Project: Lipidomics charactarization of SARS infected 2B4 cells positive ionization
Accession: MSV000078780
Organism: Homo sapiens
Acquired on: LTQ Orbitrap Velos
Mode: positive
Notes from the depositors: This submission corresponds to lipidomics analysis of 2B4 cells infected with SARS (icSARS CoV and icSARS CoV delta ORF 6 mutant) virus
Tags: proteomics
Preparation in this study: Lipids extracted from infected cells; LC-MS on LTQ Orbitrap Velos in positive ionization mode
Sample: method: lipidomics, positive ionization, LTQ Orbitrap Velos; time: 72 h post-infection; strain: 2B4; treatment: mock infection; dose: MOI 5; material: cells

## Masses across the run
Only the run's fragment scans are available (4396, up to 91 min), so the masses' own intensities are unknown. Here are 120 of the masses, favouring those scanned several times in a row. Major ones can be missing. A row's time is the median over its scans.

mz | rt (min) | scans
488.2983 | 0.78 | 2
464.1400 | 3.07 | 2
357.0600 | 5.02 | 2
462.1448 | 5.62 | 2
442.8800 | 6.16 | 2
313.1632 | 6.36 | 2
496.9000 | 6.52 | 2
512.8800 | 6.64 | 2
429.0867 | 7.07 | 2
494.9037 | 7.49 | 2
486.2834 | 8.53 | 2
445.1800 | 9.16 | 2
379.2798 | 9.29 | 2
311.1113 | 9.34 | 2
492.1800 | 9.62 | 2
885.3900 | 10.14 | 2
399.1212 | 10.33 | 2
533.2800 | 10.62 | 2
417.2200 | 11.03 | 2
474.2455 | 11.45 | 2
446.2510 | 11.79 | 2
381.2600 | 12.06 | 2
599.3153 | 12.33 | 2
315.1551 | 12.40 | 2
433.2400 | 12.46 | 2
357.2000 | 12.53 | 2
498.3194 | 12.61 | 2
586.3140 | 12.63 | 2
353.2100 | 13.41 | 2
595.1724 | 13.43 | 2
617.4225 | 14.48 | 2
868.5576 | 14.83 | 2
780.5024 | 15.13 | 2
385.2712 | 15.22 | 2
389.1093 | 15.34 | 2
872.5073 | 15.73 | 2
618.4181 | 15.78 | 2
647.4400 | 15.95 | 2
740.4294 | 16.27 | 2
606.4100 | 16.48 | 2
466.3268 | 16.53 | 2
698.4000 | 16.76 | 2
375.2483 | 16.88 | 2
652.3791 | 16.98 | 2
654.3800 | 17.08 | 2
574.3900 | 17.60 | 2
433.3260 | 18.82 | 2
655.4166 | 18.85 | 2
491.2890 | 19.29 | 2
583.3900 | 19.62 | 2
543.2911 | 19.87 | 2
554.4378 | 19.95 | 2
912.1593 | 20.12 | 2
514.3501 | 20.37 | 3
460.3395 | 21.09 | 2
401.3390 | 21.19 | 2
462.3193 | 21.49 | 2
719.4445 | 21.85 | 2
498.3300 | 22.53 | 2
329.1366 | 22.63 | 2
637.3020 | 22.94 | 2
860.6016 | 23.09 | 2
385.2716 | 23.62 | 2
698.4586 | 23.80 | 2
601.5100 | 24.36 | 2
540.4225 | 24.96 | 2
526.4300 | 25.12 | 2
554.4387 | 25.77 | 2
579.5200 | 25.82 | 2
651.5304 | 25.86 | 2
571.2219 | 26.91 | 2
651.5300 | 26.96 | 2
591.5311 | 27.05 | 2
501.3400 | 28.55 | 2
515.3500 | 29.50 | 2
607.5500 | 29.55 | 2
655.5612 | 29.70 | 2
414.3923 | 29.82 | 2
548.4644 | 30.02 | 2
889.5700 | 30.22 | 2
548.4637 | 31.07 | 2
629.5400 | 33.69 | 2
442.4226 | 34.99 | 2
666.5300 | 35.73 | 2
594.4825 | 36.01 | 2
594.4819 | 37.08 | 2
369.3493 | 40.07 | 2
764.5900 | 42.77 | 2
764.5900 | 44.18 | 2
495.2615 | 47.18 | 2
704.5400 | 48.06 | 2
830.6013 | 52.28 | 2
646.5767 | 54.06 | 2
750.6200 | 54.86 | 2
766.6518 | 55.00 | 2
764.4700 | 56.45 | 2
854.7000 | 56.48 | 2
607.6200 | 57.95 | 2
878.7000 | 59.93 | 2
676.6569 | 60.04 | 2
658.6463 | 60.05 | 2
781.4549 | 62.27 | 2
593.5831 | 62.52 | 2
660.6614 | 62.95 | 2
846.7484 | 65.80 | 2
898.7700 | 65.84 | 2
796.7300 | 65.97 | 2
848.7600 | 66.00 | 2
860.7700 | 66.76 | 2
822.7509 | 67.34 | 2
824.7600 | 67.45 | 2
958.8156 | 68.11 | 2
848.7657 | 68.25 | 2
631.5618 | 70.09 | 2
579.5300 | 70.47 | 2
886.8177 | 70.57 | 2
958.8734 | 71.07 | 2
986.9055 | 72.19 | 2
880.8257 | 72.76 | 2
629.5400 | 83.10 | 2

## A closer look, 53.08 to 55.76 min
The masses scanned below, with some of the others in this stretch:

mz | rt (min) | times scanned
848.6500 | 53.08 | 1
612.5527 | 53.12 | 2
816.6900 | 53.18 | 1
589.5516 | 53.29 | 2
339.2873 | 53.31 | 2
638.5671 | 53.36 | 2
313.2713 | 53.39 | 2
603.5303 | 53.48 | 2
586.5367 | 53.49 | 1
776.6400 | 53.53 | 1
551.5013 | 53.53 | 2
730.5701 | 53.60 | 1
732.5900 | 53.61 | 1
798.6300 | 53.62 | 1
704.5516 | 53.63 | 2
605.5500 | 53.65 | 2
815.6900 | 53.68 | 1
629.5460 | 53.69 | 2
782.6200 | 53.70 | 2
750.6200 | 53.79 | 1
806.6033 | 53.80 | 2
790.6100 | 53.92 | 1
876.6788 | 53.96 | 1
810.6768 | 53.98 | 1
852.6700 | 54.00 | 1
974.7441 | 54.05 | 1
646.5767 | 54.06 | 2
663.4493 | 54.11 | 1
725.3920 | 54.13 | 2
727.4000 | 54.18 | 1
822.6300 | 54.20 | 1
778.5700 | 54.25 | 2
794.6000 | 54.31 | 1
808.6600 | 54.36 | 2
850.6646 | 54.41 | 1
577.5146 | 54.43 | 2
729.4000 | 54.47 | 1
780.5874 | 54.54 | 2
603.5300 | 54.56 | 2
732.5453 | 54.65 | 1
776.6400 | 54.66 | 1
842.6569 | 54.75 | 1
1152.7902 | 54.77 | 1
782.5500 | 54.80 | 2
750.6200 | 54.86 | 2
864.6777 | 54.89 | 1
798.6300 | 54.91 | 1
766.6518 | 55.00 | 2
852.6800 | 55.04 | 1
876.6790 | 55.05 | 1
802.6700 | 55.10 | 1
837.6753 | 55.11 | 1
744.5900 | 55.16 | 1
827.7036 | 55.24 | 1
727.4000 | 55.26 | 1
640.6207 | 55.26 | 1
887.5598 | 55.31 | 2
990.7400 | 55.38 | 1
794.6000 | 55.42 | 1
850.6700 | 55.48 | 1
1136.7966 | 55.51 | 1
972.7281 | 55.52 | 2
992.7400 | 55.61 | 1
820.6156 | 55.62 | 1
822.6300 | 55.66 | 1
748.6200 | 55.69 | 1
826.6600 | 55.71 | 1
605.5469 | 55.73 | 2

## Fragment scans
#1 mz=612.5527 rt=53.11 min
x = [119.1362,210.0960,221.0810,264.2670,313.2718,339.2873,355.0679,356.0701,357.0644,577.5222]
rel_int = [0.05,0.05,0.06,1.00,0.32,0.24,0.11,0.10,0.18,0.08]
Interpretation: The ion is C37H74NO5+. This scan alone may not settle the call.
Assigned peaks:
- 264.2670: C18H34N+
- 313.2718: C19H37O3+
- 339.2873: C21H39O3+

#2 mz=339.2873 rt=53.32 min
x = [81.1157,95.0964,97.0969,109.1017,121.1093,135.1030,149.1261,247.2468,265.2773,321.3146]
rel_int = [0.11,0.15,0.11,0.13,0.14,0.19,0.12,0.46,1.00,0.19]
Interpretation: The ion is C21H39O3+. This scan alone may not settle the call. Some main peaks are unassigned, so the spectrum may be mixed.

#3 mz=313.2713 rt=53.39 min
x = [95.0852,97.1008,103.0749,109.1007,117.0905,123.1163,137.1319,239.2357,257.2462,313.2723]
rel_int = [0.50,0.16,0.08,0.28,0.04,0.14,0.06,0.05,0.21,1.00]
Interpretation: Likely the lipid MG 16:0 (C19H38O4, [M+H-H2O]+).
Assigned peaks:
- 95.0852: C7H11+
- 97.1008: C7H13+
- 103.0749: C5H11O2+
- 109.1007: C8H13+
- 117.0905: C6H13O2+
- 123.1163: C9H15+
- 137.1319: C10H17+
- 239.2357: C16H31O+ (loss of C3H6O2)
- 257.2462: C16H33O2+ (loss of C3H4O)
- 313.2723: C19H37O3+ (precursor)

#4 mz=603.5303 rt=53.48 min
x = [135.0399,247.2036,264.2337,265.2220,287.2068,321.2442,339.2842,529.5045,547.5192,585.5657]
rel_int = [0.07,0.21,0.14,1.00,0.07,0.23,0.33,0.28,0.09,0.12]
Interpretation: Best ion formula, uncertain: C39H71O4+. This scan alone may not settle the call. Some main peaks are unassigned, so the spectrum may be mixed.

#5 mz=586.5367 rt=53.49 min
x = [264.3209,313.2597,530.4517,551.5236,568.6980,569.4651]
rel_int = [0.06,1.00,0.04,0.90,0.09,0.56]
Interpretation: The ion is C35H72NO5+. Likely class: Glycerolipids. This scan alone may not settle the call.

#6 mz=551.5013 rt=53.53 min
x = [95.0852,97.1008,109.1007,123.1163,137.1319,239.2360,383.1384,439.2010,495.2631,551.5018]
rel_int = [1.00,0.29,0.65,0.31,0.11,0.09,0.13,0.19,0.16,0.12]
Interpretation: The ion is C35H67O4+. Likely class: Glycerolipids.
Assigned peaks:
- 95.0852: C7H11+
- 97.1008: C7H13+
- 109.1007: C8H13+
- 123.1163: C9H15+
- 137.1319: C10H17+
- 239.2360: C16H31O+
- 551.5018: C35H67O4+ (precursor)

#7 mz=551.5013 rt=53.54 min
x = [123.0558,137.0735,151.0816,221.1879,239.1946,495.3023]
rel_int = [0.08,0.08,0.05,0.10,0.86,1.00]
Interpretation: The ion is C35H67O4+. This scan alone may not settle the call. Some main peaks are unassigned, so the spectrum may be mixed.

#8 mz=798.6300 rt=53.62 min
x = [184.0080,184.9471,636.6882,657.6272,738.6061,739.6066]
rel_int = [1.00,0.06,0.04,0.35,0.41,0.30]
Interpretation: Best ion formula, uncertain: C46H89NO7P+. This scan alone may not settle the call.

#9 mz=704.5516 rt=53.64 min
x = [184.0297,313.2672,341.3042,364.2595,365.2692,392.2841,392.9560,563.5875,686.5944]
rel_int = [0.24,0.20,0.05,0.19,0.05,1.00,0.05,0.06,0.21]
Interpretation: Best ion formula, uncertain: C39H79NO7P+. This scan alone may not settle the call. Some main peaks are unassigned, so the spectrum may be mixed.

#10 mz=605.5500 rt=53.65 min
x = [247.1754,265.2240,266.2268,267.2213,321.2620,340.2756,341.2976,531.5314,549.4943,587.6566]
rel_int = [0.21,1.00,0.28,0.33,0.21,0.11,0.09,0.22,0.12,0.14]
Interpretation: The ion is C39H73O4+. This scan alone may not settle the call.

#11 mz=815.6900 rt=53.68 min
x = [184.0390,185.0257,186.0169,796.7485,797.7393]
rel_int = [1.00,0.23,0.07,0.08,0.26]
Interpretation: Best ion formula, uncertain: C51H92NO6+. The selected precursor is its M+1 isotope peak.

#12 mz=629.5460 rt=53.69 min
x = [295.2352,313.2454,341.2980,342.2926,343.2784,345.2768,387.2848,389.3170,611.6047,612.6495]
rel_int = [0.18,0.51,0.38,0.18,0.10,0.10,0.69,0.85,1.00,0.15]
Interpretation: The ion is C41H73O4+. This scan alone may not settle the call. Some main peaks are unassigned, so the spectrum may be mixed.

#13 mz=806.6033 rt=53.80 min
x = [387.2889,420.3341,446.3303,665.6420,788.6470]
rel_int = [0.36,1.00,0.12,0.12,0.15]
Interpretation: The ion is C47H85NO7P+. Likely class: Glycerophospholipids. This scan alone may not settle the call.
Assigned peaks:
- 387.2889: C25H39O3+

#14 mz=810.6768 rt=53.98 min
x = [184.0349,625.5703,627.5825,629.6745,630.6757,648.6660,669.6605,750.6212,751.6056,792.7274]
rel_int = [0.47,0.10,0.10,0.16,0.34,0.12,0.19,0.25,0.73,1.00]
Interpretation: Best ion formula, uncertain: C48H92NO8+. This scan alone may not settle the call.

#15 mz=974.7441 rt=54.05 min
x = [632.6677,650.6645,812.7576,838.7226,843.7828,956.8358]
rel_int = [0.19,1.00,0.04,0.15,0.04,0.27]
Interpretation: Best ion formula, uncertain: C54H104NO13+. This scan alone may not settle the call.

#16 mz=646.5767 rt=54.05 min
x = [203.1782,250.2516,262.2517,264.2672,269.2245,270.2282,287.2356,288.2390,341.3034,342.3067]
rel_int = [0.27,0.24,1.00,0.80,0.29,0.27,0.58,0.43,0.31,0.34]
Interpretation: Best ion formula, uncertain: C41H76NO4+.
Assigned peaks:
- 203.1782: C15H23+
- 250.2516: C17H32N+
- 262.2517: C18H32N+
- 264.2672: C18H34N+
- 269.2245: C20H29+
- 287.2356: C20H31O+
- 341.3034: C21H41O3+

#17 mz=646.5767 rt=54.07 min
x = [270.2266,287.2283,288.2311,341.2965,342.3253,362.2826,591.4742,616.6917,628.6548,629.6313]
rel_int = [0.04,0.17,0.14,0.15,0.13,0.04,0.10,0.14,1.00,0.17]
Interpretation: Best ion formula, uncertain: C41H76NO4+. This scan alone may not settle the call. Some main peaks are unassigned, so the spectrum may be mixed.

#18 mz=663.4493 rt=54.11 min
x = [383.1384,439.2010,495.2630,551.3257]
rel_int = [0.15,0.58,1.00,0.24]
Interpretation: [M+H]+ of C42H63O4P; probably Tris(2,4-di-tert-butylphenyl)phosphate, CC(C)(C)c1ccc(OP(=O)(Oc2ccc(C(C)(C)C)cc2C(C)(C)C)Oc2ccc(C(C)(C)C)cc2C(C)(C)C)c(C(C)(C)C)c1 or a near isomer. Likely class: Organic phosphoric acids and derivatives.
Assigned peaks:
- 383.1384: C22H24O4P+
- 439.2010: C26H32O4P+
- 495.2630: C30H40O4P+
- 551.3257: C34H48O4P+
Candidates for C42H63O4P [M+H]+, with the chance of each:
- Tris(2,4-di-tert-butylphenyl)phosphate, CC(C)(C)c1ccc(OP(=O)(Oc2ccc(C(C)(C)C)cc2C(C)(C)C)Oc2ccc(C(C)(C)C)cc2C(C)(C)C)c(C(C)(C)C)c1 0.39
- tris(3,5-ditert-butylphenyl) phosphate, CC(C)(C)c1cc(OP(=O)(Oc2cc(C(C)(C)C)cc(C(C)(C)C)c2)Oc2cc(C(C)(C)C)cc(C(C)(C)C)c2)cc(C(C)(C)C)c1 0.04
- other 0.57

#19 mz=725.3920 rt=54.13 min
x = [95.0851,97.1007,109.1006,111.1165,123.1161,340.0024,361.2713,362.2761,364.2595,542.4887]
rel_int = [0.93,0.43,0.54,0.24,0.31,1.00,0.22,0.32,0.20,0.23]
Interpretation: Low-mass fragments fit 123.1161 C9H15+, 111.1165 C8H15+, 109.1006 C8H13+, 97.1007 C7H13+, 95.0851 C7H11+.

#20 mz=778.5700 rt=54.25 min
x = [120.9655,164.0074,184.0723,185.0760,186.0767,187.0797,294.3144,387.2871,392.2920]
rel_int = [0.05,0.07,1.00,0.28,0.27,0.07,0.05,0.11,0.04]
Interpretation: The ion is C45H81NO7P+. Likely class: Glycerophospholipids. This scan alone may not settle the call.
Assigned peaks:
- 184.0723: C5H15NO4P+
- 294.3144: C20H40N+
- 387.2871: C25H39O3+

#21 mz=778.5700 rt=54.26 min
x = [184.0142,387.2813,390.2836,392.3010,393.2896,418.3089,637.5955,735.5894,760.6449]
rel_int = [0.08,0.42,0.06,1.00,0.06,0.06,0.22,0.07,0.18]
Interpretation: The ion is C45H81NO7P+. This scan alone may not settle the call.

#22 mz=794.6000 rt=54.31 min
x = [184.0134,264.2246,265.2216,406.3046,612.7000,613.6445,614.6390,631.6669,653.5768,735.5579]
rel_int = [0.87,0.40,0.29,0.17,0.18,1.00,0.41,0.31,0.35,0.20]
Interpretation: The ion is C46H85NO7P+. This scan alone may not settle the call.

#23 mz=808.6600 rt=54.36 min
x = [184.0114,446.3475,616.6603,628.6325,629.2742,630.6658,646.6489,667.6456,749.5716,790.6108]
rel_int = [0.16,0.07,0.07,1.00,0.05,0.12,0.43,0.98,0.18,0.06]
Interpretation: The ion is C48H90NO8+. This scan alone may not settle the call.
Assigned peaks:
- 646.6489: C43H84NO2+

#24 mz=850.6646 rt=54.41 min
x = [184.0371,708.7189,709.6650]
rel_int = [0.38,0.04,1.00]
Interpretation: Best ion formula, uncertain: C50H93NO7P+.

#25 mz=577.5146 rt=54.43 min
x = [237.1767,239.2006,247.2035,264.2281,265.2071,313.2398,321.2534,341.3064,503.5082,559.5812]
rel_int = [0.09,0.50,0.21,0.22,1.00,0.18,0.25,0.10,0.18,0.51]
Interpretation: The ion is C37H69O4+. This scan alone may not settle the call.

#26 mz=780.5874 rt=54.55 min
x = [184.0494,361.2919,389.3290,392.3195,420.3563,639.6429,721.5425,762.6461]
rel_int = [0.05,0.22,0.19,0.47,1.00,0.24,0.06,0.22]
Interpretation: Best ion formula, uncertain: C45H83NO7P+.
Assigned peaks:
- 420.3563: C27H48O3+•

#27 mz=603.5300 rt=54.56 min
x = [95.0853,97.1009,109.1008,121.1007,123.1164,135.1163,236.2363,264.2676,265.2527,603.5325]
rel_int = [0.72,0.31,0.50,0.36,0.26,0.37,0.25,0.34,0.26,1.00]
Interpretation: Ion C39H71O4+, likely [M+H-H2O]+ of C39H72O5; structure open. Likely class: Glycerolipids.
Assigned peaks:
- 95.0853: C7H11+
- 97.1009: C7H13+
- 109.1008: C8H13+
- 121.1007: C9H13+
- 123.1164: C9H15+
- 135.1163: C10H15+
- 603.5325: C39H71O4+ (precursor)

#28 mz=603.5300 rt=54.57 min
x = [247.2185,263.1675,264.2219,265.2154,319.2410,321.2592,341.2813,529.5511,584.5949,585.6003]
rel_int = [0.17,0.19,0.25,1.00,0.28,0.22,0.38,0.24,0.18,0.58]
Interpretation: The ion is C39H71O4+. This scan alone may not settle the call.

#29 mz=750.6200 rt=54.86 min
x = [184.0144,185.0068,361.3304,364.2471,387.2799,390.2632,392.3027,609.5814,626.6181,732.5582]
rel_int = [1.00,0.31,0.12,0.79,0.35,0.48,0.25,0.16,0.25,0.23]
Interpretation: Best ion formula, uncertain: C45H84NO7+. This scan alone may not settle the call.
Assigned peaks:
- 185.0068: C7H5O6+
- 361.3304: C21H45O4+
- 364.2471: C21H34NO4+
- 390.2632: C23H36NO4+

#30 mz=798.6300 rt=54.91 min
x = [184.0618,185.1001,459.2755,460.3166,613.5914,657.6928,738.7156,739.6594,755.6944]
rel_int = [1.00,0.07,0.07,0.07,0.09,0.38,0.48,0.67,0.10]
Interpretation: Best ion formula, uncertain: C46H89NO7P+. This scan alone may not settle the call. Some main peaks are unassigned, so the spectrum may be mixed.

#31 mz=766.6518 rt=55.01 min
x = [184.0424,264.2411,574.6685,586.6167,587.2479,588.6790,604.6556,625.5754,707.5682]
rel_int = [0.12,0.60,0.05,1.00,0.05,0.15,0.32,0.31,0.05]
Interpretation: The ion is C46H88NO7+. This scan alone may not settle the call.

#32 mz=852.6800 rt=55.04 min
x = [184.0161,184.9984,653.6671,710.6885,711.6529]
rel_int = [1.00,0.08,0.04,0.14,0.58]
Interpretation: Best ion formula, uncertain: C50H95NO7P+.

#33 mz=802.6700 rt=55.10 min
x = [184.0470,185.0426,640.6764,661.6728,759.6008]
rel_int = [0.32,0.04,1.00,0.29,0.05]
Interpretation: Best ion formula, uncertain: C46H92NO9+. This scan alone may not settle the call.

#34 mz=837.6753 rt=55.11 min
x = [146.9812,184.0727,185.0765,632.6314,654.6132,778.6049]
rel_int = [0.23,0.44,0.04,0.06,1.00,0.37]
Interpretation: Likely the lipid SM 42:1;O2 (C47H95N2O6P, [M+Na]+).
Assigned peaks:
- 146.9812: C2H5NaO4P+
- 632.6314: C42H82NO2+
- 778.6049: C44H86NNaO6P+ (loss of C3H9N)

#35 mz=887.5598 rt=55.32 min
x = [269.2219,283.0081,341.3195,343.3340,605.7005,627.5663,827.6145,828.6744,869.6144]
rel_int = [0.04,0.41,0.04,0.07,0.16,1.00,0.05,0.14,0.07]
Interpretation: Ion C45H85NaO13P+, likely [M+Na]+ of C45H85O13P; structure open. Likely class: Glycerophospholipids. This scan alone may not settle the call.
Assigned peaks:
- 283.0081: C11H7O9+
- 341.3195: C25H41+
- 343.3340: C25H43+

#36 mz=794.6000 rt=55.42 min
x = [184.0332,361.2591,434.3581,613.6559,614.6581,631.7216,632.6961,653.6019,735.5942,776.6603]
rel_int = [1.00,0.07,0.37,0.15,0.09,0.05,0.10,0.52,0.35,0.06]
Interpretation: Best ion formula, uncertain: C46H85NO7P+.

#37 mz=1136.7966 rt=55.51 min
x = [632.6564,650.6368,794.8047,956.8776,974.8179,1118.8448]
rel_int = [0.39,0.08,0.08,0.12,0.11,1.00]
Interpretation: Best ion formula, uncertain: C60H114NO18+. This scan alone may not settle the call. Some main peaks are unassigned, so the spectrum may be mixed.

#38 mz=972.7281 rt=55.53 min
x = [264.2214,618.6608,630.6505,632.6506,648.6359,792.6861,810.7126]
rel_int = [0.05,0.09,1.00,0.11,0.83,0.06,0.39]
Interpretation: Ion C54H102NO13+, likely [M+H]+ of C54H101NO13; structure open. Likely class: Sphingolipids. This scan alone may not settle the call.
Assigned peaks:
- 630.6505: C43H84NO+
- 810.7126: C49H96NO7+

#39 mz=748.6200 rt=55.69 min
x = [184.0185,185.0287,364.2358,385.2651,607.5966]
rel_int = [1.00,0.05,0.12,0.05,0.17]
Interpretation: Best ion formula, uncertain: C42H87NO7P+. This scan alone may not settle the call. Some main peaks are unassigned, so the spectrum may be mixed.

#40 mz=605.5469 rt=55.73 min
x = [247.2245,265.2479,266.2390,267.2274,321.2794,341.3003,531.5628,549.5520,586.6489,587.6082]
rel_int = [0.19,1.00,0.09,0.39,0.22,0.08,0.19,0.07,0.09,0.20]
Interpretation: Best ion formula, uncertain: C39H73O4+.

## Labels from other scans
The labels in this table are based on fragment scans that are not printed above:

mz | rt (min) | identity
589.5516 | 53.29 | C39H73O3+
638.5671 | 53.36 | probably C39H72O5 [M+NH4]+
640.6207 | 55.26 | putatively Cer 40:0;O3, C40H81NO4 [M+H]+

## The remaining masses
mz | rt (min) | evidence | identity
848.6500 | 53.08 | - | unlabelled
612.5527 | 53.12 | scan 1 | probably C37H74NO5+
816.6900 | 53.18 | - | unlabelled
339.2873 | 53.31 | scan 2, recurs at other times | probably C21H39O3+ (the spectrum may be mixed) (perhaps background, or a peak's tail)
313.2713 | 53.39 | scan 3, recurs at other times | likely MG 16:0, C19H38O4 [M+H-H2O]+ (perhaps background, or a peak's tail)
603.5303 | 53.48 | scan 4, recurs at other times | tentatively C39H71O4+ (the spectrum may be mixed) (perhaps background, or a peak's tail)
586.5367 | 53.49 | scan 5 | probably C35H72NO5+
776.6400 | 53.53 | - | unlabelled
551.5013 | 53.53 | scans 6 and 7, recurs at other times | C35H67O4+ (perhaps background, or a peak's tail)
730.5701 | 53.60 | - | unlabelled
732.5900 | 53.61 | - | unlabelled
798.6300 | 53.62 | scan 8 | tentatively C46H89NO7P+
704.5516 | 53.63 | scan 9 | tentatively C39H79NO7P+ (the spectrum may be mixed)
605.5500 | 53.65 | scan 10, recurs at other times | probably C39H73O4+ (perhaps background, or a peak's tail)
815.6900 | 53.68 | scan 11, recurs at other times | perhaps an isotope peak of C51H92NO6+ (perhaps background, or a peak's tail)
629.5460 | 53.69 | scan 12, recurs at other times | probably C41H73O4+ (the spectrum may be mixed) (perhaps background, or a peak's tail)
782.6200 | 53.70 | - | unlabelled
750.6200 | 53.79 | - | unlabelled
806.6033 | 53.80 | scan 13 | probably C47H85NO7P+
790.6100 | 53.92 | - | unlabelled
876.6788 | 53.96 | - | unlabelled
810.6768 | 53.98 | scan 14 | tentatively C48H92NO8+
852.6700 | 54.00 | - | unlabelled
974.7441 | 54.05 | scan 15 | tentatively C54H104NO13+
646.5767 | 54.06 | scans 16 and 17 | tentatively C41H76NO4+
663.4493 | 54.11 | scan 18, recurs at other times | likely Tris(2,4-di-tert-butylphenyl)phosphate or an isomer, C42H63O4P [M+H]+, usually a lab contaminant (perhaps background, or a peak's tail)
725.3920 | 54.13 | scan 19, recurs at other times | unlabelled (perhaps background, or a peak's tail)
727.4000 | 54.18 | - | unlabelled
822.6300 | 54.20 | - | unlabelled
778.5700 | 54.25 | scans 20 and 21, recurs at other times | probably C45H81NO7P+ (perhaps background, or a peak's tail)
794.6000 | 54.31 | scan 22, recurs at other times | probably C46H85NO7P+ (perhaps background, or a peak's tail)
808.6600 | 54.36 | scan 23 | probably C48H90NO8+
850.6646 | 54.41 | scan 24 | tentatively C50H93NO7P+
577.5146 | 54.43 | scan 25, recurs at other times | probably C37H69O4+ (perhaps background, or a peak's tail)
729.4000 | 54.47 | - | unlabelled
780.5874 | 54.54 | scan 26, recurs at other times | tentatively C45H83NO7P+ (perhaps background, or a peak's tail)
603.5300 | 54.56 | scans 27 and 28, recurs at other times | probably C39H72O5 [M+H-H2O]+ (perhaps background, or a peak's tail)
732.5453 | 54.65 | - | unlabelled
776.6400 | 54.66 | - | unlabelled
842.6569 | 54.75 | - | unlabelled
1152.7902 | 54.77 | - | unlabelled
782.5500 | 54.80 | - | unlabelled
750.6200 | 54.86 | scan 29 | tentatively C45H84NO7+
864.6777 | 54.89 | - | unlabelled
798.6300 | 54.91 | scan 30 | tentatively C46H89NO7P+ (the spectrum may be mixed)
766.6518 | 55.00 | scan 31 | probably C46H88NO7+
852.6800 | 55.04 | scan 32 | tentatively C50H95NO7P+
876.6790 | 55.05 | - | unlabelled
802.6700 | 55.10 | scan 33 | tentatively C46H92NO9+
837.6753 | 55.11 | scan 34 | likely SM 42:1;O2, C47H95N2O6P [M+Na]+
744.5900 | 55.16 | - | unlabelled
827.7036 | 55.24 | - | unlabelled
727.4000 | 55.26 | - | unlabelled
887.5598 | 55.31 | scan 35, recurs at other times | probably C45H85O13P [M+Na]+ (perhaps background, or a peak's tail)
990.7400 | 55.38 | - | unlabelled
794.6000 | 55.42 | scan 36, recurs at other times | tentatively C46H85NO7P+ (perhaps background, or a peak's tail)
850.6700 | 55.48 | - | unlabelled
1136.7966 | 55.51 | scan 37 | tentatively C60H114NO18+ (the spectrum may be mixed)
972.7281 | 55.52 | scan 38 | probably C54H101NO13 [M+H]+
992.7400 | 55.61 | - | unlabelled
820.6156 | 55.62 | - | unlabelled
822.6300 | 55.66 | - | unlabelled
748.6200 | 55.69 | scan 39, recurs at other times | tentatively C42H87NO7P+ (the spectrum may be mixed) (perhaps background, or a peak's tail)
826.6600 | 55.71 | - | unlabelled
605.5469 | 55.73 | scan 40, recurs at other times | tentatively C39H73O4+ (perhaps background, or a peak's tail)